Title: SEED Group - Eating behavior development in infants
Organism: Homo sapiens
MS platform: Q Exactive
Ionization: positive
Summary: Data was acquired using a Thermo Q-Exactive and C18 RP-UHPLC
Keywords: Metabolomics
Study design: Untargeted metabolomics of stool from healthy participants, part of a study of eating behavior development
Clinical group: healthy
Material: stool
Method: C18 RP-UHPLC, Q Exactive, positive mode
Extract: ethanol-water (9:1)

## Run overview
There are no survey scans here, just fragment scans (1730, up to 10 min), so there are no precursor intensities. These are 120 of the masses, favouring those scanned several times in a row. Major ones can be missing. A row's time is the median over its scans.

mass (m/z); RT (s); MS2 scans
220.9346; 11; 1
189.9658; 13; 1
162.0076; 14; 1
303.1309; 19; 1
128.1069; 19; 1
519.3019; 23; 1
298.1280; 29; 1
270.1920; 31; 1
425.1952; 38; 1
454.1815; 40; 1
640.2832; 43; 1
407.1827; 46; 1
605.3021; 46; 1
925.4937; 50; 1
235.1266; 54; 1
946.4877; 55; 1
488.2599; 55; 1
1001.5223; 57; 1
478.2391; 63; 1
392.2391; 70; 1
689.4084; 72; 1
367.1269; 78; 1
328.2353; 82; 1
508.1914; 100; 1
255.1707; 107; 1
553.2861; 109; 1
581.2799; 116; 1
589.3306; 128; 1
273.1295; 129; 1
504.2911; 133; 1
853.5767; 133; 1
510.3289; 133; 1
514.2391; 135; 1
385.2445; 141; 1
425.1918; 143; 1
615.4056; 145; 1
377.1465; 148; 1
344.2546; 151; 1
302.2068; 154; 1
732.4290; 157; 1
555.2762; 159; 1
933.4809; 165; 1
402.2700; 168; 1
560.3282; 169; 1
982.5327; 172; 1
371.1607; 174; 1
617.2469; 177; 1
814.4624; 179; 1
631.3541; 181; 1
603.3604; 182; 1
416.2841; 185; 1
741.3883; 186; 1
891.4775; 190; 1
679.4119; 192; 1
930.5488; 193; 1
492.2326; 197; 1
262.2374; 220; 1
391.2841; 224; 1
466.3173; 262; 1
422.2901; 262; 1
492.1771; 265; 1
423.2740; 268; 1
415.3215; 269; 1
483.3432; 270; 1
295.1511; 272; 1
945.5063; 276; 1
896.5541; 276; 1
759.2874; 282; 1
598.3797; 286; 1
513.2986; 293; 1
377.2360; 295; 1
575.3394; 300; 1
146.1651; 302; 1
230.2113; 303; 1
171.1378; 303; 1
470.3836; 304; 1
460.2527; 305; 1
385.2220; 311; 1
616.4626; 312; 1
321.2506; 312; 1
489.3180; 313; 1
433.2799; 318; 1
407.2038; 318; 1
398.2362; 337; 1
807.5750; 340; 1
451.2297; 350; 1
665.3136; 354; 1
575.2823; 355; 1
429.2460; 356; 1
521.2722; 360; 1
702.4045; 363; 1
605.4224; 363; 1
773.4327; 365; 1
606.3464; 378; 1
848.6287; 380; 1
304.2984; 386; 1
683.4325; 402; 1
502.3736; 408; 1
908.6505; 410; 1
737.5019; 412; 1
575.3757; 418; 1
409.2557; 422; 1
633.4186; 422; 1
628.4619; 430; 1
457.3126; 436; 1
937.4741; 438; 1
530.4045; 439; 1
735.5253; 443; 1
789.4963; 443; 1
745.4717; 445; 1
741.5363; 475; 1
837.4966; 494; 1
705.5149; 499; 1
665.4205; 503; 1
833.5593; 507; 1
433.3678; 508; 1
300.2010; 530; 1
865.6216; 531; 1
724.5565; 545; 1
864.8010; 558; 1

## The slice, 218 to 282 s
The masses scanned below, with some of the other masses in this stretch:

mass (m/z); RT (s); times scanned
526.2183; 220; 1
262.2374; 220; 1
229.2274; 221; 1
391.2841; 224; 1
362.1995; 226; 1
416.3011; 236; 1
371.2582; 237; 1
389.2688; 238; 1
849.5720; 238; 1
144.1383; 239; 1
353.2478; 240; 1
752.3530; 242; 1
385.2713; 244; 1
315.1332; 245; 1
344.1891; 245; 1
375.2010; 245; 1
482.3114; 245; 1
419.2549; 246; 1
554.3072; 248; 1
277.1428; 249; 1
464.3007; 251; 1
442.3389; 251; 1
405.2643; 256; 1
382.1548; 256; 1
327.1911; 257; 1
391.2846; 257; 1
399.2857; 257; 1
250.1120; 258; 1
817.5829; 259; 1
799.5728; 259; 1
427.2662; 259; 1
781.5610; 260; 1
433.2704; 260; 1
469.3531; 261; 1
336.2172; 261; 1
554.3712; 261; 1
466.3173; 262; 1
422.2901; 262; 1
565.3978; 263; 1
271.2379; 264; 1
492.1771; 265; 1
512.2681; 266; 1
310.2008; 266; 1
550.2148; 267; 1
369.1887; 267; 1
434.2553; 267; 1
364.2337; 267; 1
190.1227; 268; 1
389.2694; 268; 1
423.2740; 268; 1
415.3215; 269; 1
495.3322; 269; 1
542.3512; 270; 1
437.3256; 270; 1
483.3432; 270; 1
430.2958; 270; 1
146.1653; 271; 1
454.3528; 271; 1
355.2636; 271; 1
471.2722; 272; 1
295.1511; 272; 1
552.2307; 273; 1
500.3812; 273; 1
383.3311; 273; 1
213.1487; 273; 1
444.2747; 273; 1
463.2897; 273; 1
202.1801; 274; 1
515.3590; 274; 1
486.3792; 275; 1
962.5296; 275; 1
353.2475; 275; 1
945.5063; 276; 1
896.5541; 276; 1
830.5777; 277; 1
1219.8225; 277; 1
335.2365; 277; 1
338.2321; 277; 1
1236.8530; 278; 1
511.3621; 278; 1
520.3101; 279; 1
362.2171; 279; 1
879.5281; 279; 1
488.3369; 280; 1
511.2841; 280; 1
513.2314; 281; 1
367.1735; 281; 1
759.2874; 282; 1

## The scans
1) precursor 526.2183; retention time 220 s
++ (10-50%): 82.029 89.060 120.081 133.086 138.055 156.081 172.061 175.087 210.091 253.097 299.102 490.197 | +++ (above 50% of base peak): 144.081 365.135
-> Best ion formula, uncertain: C27H32N3O8+. (p = 0.70).
Peak assignments: 82.029 C4H4NO+; 120.081 C8H10N+; 138.055 C7H8NO2+; 144.081 C10H10N+; 156.081 C11H10N+; 172.061 C7H10NO4+; 175.087 C10H11N2O+; 210.091 C14H12NO+; 253.097 C15H13N2O2+; 299.102 C16H15N2O4+; 365.135 C17H21N2O7+ (C10H11NO lost); 490.197 C27H28N3O6+ (2 H2O lost)

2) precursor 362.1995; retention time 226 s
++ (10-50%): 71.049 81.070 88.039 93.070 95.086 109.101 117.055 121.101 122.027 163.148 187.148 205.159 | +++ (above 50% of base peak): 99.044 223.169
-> C17H32NO5S+; most likely C17H31NO5S as [M+H]+. No structure assigned. (p = 0.78).
Peak assignments: 71.049 C4H7O+; 81.070 C6H9+; 88.039 C3H6NO2+; 93.070 C7H9+; 95.086 C7H11+; 99.044 C5H7O2+; 109.101 C8H13+; 117.055 C5H9O3+; 121.101 C9H13+; 122.027 C3H8NO2S+; 163.148 C12H19+ (C5H13NO5S lost); 187.148 C14H19+; 205.159 C14H21O+; 223.169 C14H23O2+ (C3H9NO3S lost)

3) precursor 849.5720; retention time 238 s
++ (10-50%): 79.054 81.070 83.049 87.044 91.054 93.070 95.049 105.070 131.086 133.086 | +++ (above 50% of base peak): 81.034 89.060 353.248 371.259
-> Best ion formula, uncertain: C48H81O12+. (p = 0.78).
Peak assignments: 79.054 C6H7+; 81.034 C5H5O+; 81.070 C6H9+; 83.049 C5H7O+; 87.044 C4H7O2+; 91.054 C7H7+; 93.070 C7H9+; 95.049 C6H7O+; 105.070 C8H9+; 131.086 C10H11+; 353.248 C24H33O2+; 371.259 C24H35O3+

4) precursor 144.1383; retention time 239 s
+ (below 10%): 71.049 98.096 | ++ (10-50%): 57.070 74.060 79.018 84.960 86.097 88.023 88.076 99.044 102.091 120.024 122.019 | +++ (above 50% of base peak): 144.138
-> C8H18NO+; most likely C8H17NO as [M+H]+. No structure assigned.

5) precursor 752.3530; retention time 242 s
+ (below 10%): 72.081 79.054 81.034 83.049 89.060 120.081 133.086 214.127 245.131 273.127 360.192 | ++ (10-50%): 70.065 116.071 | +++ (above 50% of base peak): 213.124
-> By mass alone: 116.071 C5H10NO2+, 89.060 C4H9O2+, 81.034 C5H5O+, 72.081 C4H10N+, 70.065 C4H8N+.

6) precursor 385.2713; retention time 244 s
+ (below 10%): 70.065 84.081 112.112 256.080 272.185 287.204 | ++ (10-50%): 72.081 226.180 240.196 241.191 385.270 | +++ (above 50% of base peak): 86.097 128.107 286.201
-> By mass alone: 128.107 C7H14NO+, 112.112 C7H14N+, 86.097 C5H12N+, 84.081 C5H10N+, 72.081 C4H10N+, 70.065 C4H8N+.

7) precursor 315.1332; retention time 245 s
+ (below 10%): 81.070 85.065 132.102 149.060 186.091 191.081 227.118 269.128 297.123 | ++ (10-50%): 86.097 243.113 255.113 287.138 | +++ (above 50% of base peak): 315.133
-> C17H19N2O4+; most likely C17H18N2O4 as [M+H]+. No structure assigned. This scan alone may not settle the call. (p = 0.71).
Peak assignments: 81.070 C6H9+; 85.065 C5H9O+; 86.097 C5H12N+; 149.060 C9H9O2+ (C8H10N2O2 lost); 186.091 C12H12NO+ (C5H7NO3 lost); 191.081 C10H11N2O2+ (C7H8O2 lost); 227.118 C14H15N2O+ (C3H4O3 lost); 243.113 C14H15N2O2+ (C3H4O2 lost); 255.113 C15H15N2O2+ (C2H4O2 lost); 269.128 C16H17N2O2+ (CH2O2 lost); 287.138 C16H19N2O3+ (CO lost); 297.123 C17H17N2O3+ (H2O lost); 315.133 precursor

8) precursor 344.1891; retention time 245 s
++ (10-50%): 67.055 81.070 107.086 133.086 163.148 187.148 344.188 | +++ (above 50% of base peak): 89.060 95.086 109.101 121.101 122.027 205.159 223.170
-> C17H30NO4S+; most likely C17H29NO4S as [M+H]+. No structure assigned. (p = 0.84).
Peak assignments: 67.055 C5H7+; 81.070 C6H9+; 95.086 C7H11+; 107.086 C8H11+; 109.101 C8H13+; 121.101 C9H13+; 122.027 C3H8NO2S+; 163.148 C12H19+ (C5H11NO4S lost); 187.148 C14H19+; 205.159 C14H21O+ (C3H9NO3S lost); 223.170 C14H23O2+ (C3H7NO2S lost); 344.188 precursor

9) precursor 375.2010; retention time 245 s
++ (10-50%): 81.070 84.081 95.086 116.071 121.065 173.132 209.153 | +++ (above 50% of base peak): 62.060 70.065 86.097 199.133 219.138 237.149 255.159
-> By mass alone: 173.132 C13H17+, 121.065 C8H9O+, 116.071 C5H10NO2+, 95.086 C7H11+, 86.097 C5H12N+, 84.081 C5H10N+, 81.070 C6H9+, 70.065 C4H8N+, 62.060 C2H8NO+.

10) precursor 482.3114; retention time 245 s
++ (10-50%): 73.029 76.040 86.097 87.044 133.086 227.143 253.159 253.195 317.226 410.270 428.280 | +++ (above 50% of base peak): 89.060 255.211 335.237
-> C26H44NO7+; most likely C26H43NO7 as [M+H]+. No structure assigned. (p = 0.79). Class: Steroids and steroid derivatives.
Peak assignments: 73.029 C3H5O2+; 76.040 C2H6NO2+; 86.097 C5H12N+; 87.044 C4H7O2+; 227.143 C16H19O+; 253.159 C18H21O+; 253.195 C19H25+; 255.211 C19H27+; 317.226 C24H29+; 335.237 C24H31O+; 410.270 C26H36NO3+; 428.280 C26H38NO4+ (3 H2O lost)

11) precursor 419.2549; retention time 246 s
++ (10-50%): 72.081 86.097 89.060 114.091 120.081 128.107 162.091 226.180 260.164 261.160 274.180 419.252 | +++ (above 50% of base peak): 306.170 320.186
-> Formula candidates: C23H35N2O5+, score 0.65. If right, neutral C23H34N2O5, [M+H]+. Under C23H35N2O5+: assigned product ions: 320.186 C18H26NO4+, 306.170 C17H24NO4+, 274.180 C17H24NO2+, 261.160 C15H21N2O2+, 260.164 C16H22NO2+, 226.180 C13H24NO2+, 162.091 C10H12NO+, 128.107 C7H14NO+, 120.081 C8H10N+, 114.091 C6H12NO+, 86.097 C5H12N+, 72.081 C4H10N+.

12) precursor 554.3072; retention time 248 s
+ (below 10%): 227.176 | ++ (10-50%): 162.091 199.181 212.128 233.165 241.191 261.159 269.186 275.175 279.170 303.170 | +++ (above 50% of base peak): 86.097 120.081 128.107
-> Formula candidates: C27H44N3O9+, score 0.09. By mass alone: 128.107 C7H14NO+, 120.081 C8H10N+, 86.097 C5H12N+.

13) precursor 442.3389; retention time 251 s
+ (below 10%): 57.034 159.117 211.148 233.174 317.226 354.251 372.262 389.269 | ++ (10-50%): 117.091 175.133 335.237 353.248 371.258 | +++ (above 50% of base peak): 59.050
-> Best ion formula, uncertain: C21H48NO8+. Another ion of the same compound would help confirm this. (p = 0.76).
Peak assignments: 57.034 C3H5O+; 59.050 C3H7O+; 117.091 C6H13O2+; 159.117 C12H15+; 175.133 C9H19O3+

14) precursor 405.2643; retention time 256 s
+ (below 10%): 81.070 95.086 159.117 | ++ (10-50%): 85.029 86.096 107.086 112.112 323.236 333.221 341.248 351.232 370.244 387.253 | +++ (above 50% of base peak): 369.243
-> Losses from the precursor: H2O to 387.253, 2 H2O to 369.243, 3 H2O to 351.232, CH2O2 + H2O to 341.248. By mass alone: 159.117 C12H15+, 112.112 C7H14N+, 107.086 C8H11+, 95.086 C7H11+, 86.096 C5H12N+, 85.029 C4H5O2+, 81.070 C6H9+.

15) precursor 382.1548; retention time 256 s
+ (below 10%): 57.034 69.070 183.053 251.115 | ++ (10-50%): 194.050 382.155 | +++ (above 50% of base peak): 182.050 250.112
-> [M+H]+ of C16H23N5O4S, probably CSc1nc(NCC=C(C)C)c2ncn(C3OC(CO)C(O)C3O)c2n1. (p = 0.78). Class: Purine nucleosides.
Structure candidates for C16H23N5O4S [M+H]+, most likely first: CSc1nc(NCC=C(C)C)c2ncn(C3OC(CO)C(O)C3O)c2n1, p=0.78; something else, p=0.22
Peak assignments: 182.050 C6H8N5S+; 194.050 C7H8N5S+ (C9H16O4 lost); 250.112 C11H16N5S+ from *n1cnc2c(NCC=C(C)C)nc(SC)nc21; 382.155 precursor

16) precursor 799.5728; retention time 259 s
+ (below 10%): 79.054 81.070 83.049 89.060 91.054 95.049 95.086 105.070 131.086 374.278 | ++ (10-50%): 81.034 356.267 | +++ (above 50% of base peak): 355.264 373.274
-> Best ion formula, uncertain: C48H79O9+. Another ion of the same compound would help confirm this. (p = 0.70).
Peak assignments: 79.054 C6H7+; 81.034 C5H5O+; 81.070 C6H9+; 83.049 C5H7O+; 91.054 C7H7+; 95.049 C6H7O+; 95.086 C7H11+; 105.070 C8H9+; 131.086 C10H11+; 355.264 C24H35O2+; 373.274 C24H37O3+

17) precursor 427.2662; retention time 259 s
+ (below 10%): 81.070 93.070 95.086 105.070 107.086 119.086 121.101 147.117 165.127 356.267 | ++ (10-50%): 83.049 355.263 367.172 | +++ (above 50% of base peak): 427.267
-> By mass alone: 165.127 C11H17O+, 147.117 C11H15+, 121.101 C9H13+, 119.086 C9H11+, 107.086 C8H11+, 105.070 C8H9+, 95.086 C7H11+, 93.070 C7H9+, 83.049 C5H7O+, 81.070 C6H9+.

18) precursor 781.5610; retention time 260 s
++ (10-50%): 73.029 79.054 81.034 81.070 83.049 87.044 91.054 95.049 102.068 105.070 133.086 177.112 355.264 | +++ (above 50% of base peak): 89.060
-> Best ion formula, uncertain: C48H77O8+. Another ion of the same compound would help confirm this. (p = 0.73).
Peak assignments: 73.029 C3H5O2+; 79.054 C6H7+; 81.034 C5H5O+; 81.070 C6H9+; 83.049 C5H7O+; 87.044 C4H7O2+; 91.054 C7H7+; 95.049 C6H7O+; 105.070 C8H9+; 355.264 C24H35O2+

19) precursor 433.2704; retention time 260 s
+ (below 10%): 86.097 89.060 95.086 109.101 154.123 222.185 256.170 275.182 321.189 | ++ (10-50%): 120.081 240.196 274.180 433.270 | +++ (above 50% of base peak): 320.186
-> C24H37N2O5+; most likely C24H36N2O5 as [M+H]+. No structure assigned. (p = 0.83).
Peak assignments: 86.097 C5H12N+; 120.081 C8H10N+; 154.123 C9H16NO+; 240.196 C14H26NO2+ (C10H11NO3 lost); 256.170 C17H22NO+ (C7H15NO4 lost); 274.180 C17H24NO2+ (C7H13NO3 lost); 320.186 C18H26NO4+ (C6H11NO lost); 433.270 precursor

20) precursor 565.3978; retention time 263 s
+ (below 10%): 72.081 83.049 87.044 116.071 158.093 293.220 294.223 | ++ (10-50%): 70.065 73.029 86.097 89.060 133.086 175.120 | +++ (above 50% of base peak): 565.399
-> Likely Arg-CA, CC(CCC(=O)NC(CCCNC(=N)N)C(=O)O)C1CCC2C3C(O)CC4CC(O)CCC4(C)C3CC(O)C12C or a close isomer (C30H52N4O6, [M+H]+). (p = 0.82). Class: Steroids and steroid derivatives.
Peak assignments: 70.065 C4H8N+; 72.081 C4H10N+; 73.029 C3H5O2+; 83.049 C5H7O+; 86.097 C5H12N+; 87.044 C4H7O2+; 116.071 C5H10NO2+; 158.093 C6H12N3O2+; 175.120 C6H15N4O2+; 294.223 C21H28N+; 565.399 precursor

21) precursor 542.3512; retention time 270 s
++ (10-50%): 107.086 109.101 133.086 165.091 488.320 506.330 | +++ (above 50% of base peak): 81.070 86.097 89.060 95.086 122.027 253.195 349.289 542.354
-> C29H52NO6S+; most likely C29H51NO6S as [M+H]+. No structure assigned. (p = 0.96). Class: Steroids and steroid derivatives.
Peak assignments: 81.070 C6H9+; 86.097 C5H12N+; 95.086 C7H11+; 107.086 C8H11+; 109.101 C8H13+; 122.027 C3H8NO2S+; 165.091 C10H13O2+; 253.195 C19H25+; 349.289 C26H37+; 488.320 C29H46NO3S+ (3 H2O lost); 506.330 C29H48NO4S+ (2 H2O lost); 542.354 precursor

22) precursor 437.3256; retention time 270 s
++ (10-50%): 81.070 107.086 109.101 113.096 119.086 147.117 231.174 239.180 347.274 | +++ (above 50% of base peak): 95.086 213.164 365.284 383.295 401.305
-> C26H45O5+; most likely C26H44O5 as [M+H]+. No structure assigned. (p = 0.78). Class: Steroids and steroid derivatives.
Peak assignments: 81.070 C6H9+; 95.086 C7H11+; 107.086 C8H11+; 109.101 C8H13+; 113.096 C7H13O+; 119.086 C9H11+; 147.117 C11H15+; 213.164 C16H21+; 231.174 C16H23O+; 239.180 C18H23+; 347.274 C26H35+; 365.284 C26H37O+; 383.295 C26H39O2+ (3 H2O lost); 401.305 C26H41O3+ (2 H2O lost)

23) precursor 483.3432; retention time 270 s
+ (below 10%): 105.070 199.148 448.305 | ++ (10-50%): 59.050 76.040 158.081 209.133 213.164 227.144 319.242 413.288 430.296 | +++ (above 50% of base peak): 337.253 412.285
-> Formula C26H43NO6, ion [M+NH4]+. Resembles glycocholic acid (N(CC(=O)O)C(=O)CCC(C)C1CCC2C3C(O)CC4CC(O)CCC4(C)C3CC(O)C12C) but not peak for peak; possibly an isomer.
Peak assignments: 76.040 C2H6NO2+; 158.081 C7H12NO3+; 199.148 C15H19+; 209.133 C16H17+; 213.164 C16H21+; 227.144 C16H19O+; 319.242 C24H31+; 337.253 C24H33O+; 412.285 C26H38NO3+; 430.296 C26H40NO4+ (2 H2O + NH3 lost)

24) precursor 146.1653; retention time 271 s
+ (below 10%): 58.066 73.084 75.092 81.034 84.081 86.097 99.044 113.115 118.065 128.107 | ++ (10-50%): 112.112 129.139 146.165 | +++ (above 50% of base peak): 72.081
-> Neutral formula C7H19N3 ([M+H]+); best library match spermidine, SMILES NCCCCNCCCN. Class: Organonitrogen compounds.
Peak assignments: 58.066 C3H8N+ (C4H12N2 lost); 72.081 C4H10N+ from *CCCCN; 75.092 C3H11N2+ (C4H9N lost); 129.139 C7H17N2+ (NH3 lost); 146.165 precursor

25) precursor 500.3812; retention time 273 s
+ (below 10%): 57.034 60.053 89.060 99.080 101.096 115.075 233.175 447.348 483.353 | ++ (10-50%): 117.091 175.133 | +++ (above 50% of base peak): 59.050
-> [M+NH4]+ of C24H50O9, probably PPG (8), CC(O)COC(C)COC(C)COC(C)COC(C)COC(C)COC(C)COC(C)CO. (p = 0.72). Class: Organooxygen compounds.
Structure candidates for C24H50O9 [M+NH4]+, most likely first: PPG (8), CC(O)COC(C)COC(C)COC(C)COC(C)COC(C)COC(C)COC(C)CO, p=0.72; CC(O)COC(C)COC(C)COC(C)COCC(C)OCC(C)OCC(C)OCC(C)O, p=0.06; something else, p=0.22
Peak assignments: 57.034 C3H5O+; 59.050 C3H7O+; 117.091 C6H13O2+; 175.133 C9H19O3+; 233.175 C12H25O4+

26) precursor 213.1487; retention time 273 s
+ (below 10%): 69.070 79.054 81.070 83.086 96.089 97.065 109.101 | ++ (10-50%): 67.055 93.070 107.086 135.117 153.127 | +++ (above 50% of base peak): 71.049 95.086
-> Composition C12H21O3+; not identified further. (p = 1.00).
Peak assignments: 67.055 C5H7+ (C7H14O3 lost); 69.070 C5H9+ (C7H12O3 lost); 71.049 C4H7O+ (C8H14O2 lost); 79.054 C6H7+ (C6H14O3 lost); 81.070 C6H9+ (C6H12O3 lost); 83.086 C6H11+ (C6H10O3 lost); 93.070 C7H9+ (C5H12O3 lost); 95.086 C7H11+ (C5H10O3 lost); 97.065 C6H9O+ (C6H12O2 lost); 107.086 C8H11+ (C4H10O3 lost); 109.101 C8H13+ (C4H8O3 lost); 135.117 C10H15+ (C2H6O3 lost); 153.127 C10H17O+ (C2H4O2 lost)

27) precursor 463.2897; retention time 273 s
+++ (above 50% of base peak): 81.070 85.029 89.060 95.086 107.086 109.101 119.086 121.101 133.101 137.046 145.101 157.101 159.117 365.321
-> By mass alone: 159.117 C12H15+, 157.101 C12H13+, 145.101 C11H13+, 121.101 C9H13+, 119.086 C9H11+, 109.101 C8H13+, 107.086 C8H11+, 95.086 C7H11+, 89.060 C4H9O2+, 85.029 C4H5O2+, 81.070 C6H9+.

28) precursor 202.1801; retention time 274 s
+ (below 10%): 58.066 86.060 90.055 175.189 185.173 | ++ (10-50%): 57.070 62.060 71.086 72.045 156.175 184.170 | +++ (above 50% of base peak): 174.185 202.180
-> C11H24NO2+; most likely C11H23NO2 as [M+H]+. No structure assigned. (p = 0.99). Class: Carboxylic acids and derivatives.
Structure candidates for C11H23NO2 [M+H]+, most likely first: CCCCCCCCN(C=O)CCO (in silico), p=0.19; something else, p=0.81
Peak assignments: 57.070 C4H9+ (C7H15NO2 lost); 62.060 C2H8NO+ (C9H16O lost); 71.086 C5H11+ (C6H13NO2 lost); 72.045 C3H6NO+ (C8H18O lost); 156.175 C10H22N+ (CH2O2 lost); 174.185 C10H24NO+ (CO lost); 184.170 C11H22NO+ (H2O lost); 202.180 precursor

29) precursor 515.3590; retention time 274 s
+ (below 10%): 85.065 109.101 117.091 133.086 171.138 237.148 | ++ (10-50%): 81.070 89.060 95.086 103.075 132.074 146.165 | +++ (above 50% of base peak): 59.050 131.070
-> Formula candidates: C28H51O8+, score 0.18; C29H47N4O4+, score 0.14. By mass alone: 146.165 C7H20N3+, 131.070 C6H11O3+, 117.091 C6H13O2+, 109.101 C8H13+, 103.075 C5H11O2+, 95.086 C7H11+, 89.060 C4H9O2+, 85.065 C5H9O+, 81.070 C6H9+, 59.050 C3H7O+.

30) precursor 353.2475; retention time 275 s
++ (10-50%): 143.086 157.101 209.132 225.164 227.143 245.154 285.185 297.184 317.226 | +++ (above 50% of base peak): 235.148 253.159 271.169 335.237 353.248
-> Composition C24H33O2+; not identified further. (p = 0.99).
Peak assignments: 143.086 C11H11+; 157.101 C12H13+ (C12H20O2 lost); 209.132 C16H17+ (C8H16O2 lost); 225.164 C17H21+ (C7H12O2 lost); 227.143 C16H19O+ (C8H14O lost); 235.148 C18H19+ (C6H14O2 lost); 245.154 C16H21O2+ (C8H12 lost); 253.159 C18H21O+ (C6H12O lost); 271.169 C18H23O2+ (C6H10 lost); 285.185 C19H25O2+ (C5H8 lost); 297.184 C20H25O2+ (C4H8 lost); 317.226 C24H29+ (2 H2O lost); 335.237 C24H31O+ (H2O lost); 353.248 precursor

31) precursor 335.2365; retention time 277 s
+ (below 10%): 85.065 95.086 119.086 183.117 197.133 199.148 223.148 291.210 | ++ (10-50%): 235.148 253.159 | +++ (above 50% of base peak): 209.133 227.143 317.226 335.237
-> Best ion formula, uncertain: C24H31O+. (p = 0.85).
Peak assignments: 85.065 C5H9O+; 95.086 C7H11+; 119.086 C9H11+; 183.117 C14H15+ (C10H16O lost); 197.133 C15H17+ (C9H14O lost); 199.148 C15H19+ (C9H12O lost); 209.133 C16H17+ (C8H14O lost); 223.148 C17H19+ (C7H12O lost); 227.143 C16H19O+ (C8H12 lost); 235.148 C18H19+ (C6H12O lost); 253.159 C18H21O+ (C6H10 lost); 291.210 C22H27+ (C2H4O lost); 317.226 C24H29+ (H2O lost); 335.237 precursor

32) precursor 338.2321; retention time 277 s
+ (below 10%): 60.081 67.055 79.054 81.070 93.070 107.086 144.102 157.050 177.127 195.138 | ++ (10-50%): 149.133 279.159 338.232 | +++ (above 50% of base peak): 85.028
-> Lipid: CAR 12:3 (C19H31NO4, [M+H]+).
Peak assignments: 60.081 C3H10N+; 79.054 C6H7+; 85.028 C4H5O2+; 93.070 C7H9+; 149.133 C11H17+ (C8H15NO4 lost); 279.159 C16H23O4+ (C3H9N lost); 338.232 precursor

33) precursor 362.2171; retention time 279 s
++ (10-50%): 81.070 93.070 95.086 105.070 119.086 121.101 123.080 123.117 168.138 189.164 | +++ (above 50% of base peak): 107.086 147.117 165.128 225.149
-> C17H32NO7+; most likely C17H28O7 as [M+NH4]+. No structure assigned. (p = 0.96). Class: Carboxylic acids and derivatives.
Peak assignments: 81.070 C6H9+; 93.070 C7H9+; 95.086 C7H11+; 105.070 C8H9+; 107.086 C8H11+; 119.086 C9H11+; 121.101 C9H13+; 123.080 C8H11O+; 123.117 C9H15+; 147.117 C11H15+; 165.128 C11H17O+ (C6H15NO6 lost); 168.138 C10H18NO+ (C7H14O6 lost); 189.164 C14H21+; 225.149 C13H21O3+ (C4H11NO4 lost)

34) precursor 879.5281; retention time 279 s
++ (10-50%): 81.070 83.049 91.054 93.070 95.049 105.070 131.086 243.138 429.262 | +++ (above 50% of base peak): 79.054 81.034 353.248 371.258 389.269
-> By mass alone: 131.086 C10H11+, 105.070 C8H9+, 95.049 C6H7O+, 93.070 C7H9+, 91.054 C7H7+, 83.049 C5H7O+, 81.070 C6H9+, 81.034 C5H5O+, 79.054 C6H7+.

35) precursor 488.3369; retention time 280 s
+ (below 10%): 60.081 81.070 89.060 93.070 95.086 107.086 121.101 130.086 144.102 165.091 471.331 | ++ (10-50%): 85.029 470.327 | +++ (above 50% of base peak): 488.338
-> Composition C29H46NO5+; not identified further. (p = 0.97).
Peak assignments: 60.081 C3H10N+; 81.070 C6H9+; 85.029 C4H5O2+; 93.070 C7H9+; 95.086 C7H11+; 107.086 C8H11+; 121.101 C9H13+; 130.086 C6H12NO2+; 144.102 C7H14NO2+; 165.091 C10H13O2+; 470.327 C29H44NO4+ (H2O lost); 488.338 precursor

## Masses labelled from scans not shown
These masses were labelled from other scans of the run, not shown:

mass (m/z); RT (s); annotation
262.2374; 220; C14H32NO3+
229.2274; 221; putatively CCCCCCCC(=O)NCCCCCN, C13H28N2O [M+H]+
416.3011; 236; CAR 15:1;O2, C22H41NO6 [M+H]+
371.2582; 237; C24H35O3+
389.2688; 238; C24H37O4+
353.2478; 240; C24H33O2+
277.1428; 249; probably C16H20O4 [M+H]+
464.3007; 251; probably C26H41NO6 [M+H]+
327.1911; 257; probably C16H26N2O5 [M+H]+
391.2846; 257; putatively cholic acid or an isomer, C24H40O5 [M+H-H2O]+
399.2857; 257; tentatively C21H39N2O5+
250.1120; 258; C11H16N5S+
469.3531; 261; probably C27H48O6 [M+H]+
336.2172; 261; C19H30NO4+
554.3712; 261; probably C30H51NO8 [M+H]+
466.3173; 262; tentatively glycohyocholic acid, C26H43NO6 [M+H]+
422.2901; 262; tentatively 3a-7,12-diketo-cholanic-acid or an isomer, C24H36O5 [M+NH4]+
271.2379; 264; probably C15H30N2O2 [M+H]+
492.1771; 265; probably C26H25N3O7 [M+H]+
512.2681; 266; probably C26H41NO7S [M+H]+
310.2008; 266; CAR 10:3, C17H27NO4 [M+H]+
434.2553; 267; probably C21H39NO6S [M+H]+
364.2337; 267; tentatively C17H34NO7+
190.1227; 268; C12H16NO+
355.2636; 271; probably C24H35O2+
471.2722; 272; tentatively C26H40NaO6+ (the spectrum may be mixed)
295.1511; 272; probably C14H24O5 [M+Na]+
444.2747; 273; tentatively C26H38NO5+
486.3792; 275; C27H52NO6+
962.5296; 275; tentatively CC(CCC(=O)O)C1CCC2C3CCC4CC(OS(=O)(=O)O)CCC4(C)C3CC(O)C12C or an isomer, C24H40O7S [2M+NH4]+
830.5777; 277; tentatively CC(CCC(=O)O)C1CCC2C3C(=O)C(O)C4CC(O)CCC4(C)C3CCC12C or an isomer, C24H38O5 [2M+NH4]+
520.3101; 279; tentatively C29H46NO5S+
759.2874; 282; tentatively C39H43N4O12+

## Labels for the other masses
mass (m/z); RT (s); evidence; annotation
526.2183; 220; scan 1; tentatively C27H32N3O8+
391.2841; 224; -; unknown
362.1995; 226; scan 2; probably C17H31NO5S [M+H]+
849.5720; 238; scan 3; tentatively C48H81O12+
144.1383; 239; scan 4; probably C8H17NO [M+H]+
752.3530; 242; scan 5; unknown
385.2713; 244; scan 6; unknown
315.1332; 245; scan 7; probably C17H18N2O4 [M+H]+
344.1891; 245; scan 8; probably C17H29NO4S [M+H]+
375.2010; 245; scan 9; unknown
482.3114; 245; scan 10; probably C26H43NO7 [M+H]+
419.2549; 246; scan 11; unknown
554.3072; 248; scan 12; unknown
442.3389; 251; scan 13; tentatively C21H48NO8+
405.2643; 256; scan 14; unknown
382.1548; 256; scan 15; likely CSc1nc(NCC=C(C)C)c2ncn(C3OC(CO)C(O)C3O)c2n1, C16H23N5O4S [M+H]+
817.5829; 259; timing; probably [2M+H]+ of the molecule that gives 391.2846 (putatively cholic acid or an isomer)
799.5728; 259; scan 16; tentatively C48H79O9+
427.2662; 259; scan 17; unknown
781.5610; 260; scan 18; tentatively C48H77O8+
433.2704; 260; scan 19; probably C24H36N2O5 [M+H]+
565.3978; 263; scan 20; likely Arg-CA or an isomer, C30H52N4O6 [M+H]+
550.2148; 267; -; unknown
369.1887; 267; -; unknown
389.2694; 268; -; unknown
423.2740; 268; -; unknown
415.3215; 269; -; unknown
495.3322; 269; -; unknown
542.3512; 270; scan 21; probably C29H51NO6S [M+H]+
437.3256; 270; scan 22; probably C26H44O5 [M+H]+
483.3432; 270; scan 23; tentatively glycocholic acid or an isomer, C26H43NO6 [M+NH4]+
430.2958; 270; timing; probably [M+H-2H2O]+ of the molecule that gives 483.3432 (tentatively glycocholic acid or an isomer)
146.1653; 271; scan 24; putatively spermidine, C7H19N3 [M+H]+
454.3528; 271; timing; probably [M+NH4]+ of the molecule that gives 437.3256 (C26H44O5)
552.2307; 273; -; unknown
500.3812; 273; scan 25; likely PPG (8), C24H50O9 [M+NH4]+, usually a lab contaminant
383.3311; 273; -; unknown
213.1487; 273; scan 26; C12H21O3+
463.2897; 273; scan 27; unknown
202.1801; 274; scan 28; probably C11H23NO2 [M+H]+
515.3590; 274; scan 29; unknown
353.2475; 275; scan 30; C24H33O2+
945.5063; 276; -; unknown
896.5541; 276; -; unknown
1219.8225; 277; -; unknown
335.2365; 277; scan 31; tentatively C24H31O+
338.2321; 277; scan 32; CAR 12:3, C19H31NO4 [M+H]+
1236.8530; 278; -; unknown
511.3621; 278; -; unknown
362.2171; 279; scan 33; probably C17H28O7 [M+NH4]+
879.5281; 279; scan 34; unknown
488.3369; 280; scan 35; C29H46NO5+
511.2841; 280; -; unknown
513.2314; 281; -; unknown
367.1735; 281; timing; probably [M+Na]+ of the molecule that gives 362.2171 (C17H28O7)

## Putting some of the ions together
- At 257 s, 2 masses probably come from one molecule, putatively cholic acid or an isomer (C24H40O5): 391.2846 [M+H-H2O]+ and 817.5829 [2M+H]+.
- At 270 s, 2 masses probably come from one molecule, C26H44O5: 437.3256 [M+H]+ and 454.3528 [M+NH4]+.
- At 270 s, 2 masses probably come from one molecule, tentatively glycocholic acid or an isomer (C26H43NO6): 483.3432 [M+NH4]+ and 430.2958 [M+H-2H2O]+.
- At 279 s, 2 masses probably come from one molecule, C17H28O7: 362.2171 [M+NH4]+ and 367.1735 [M+Na]+.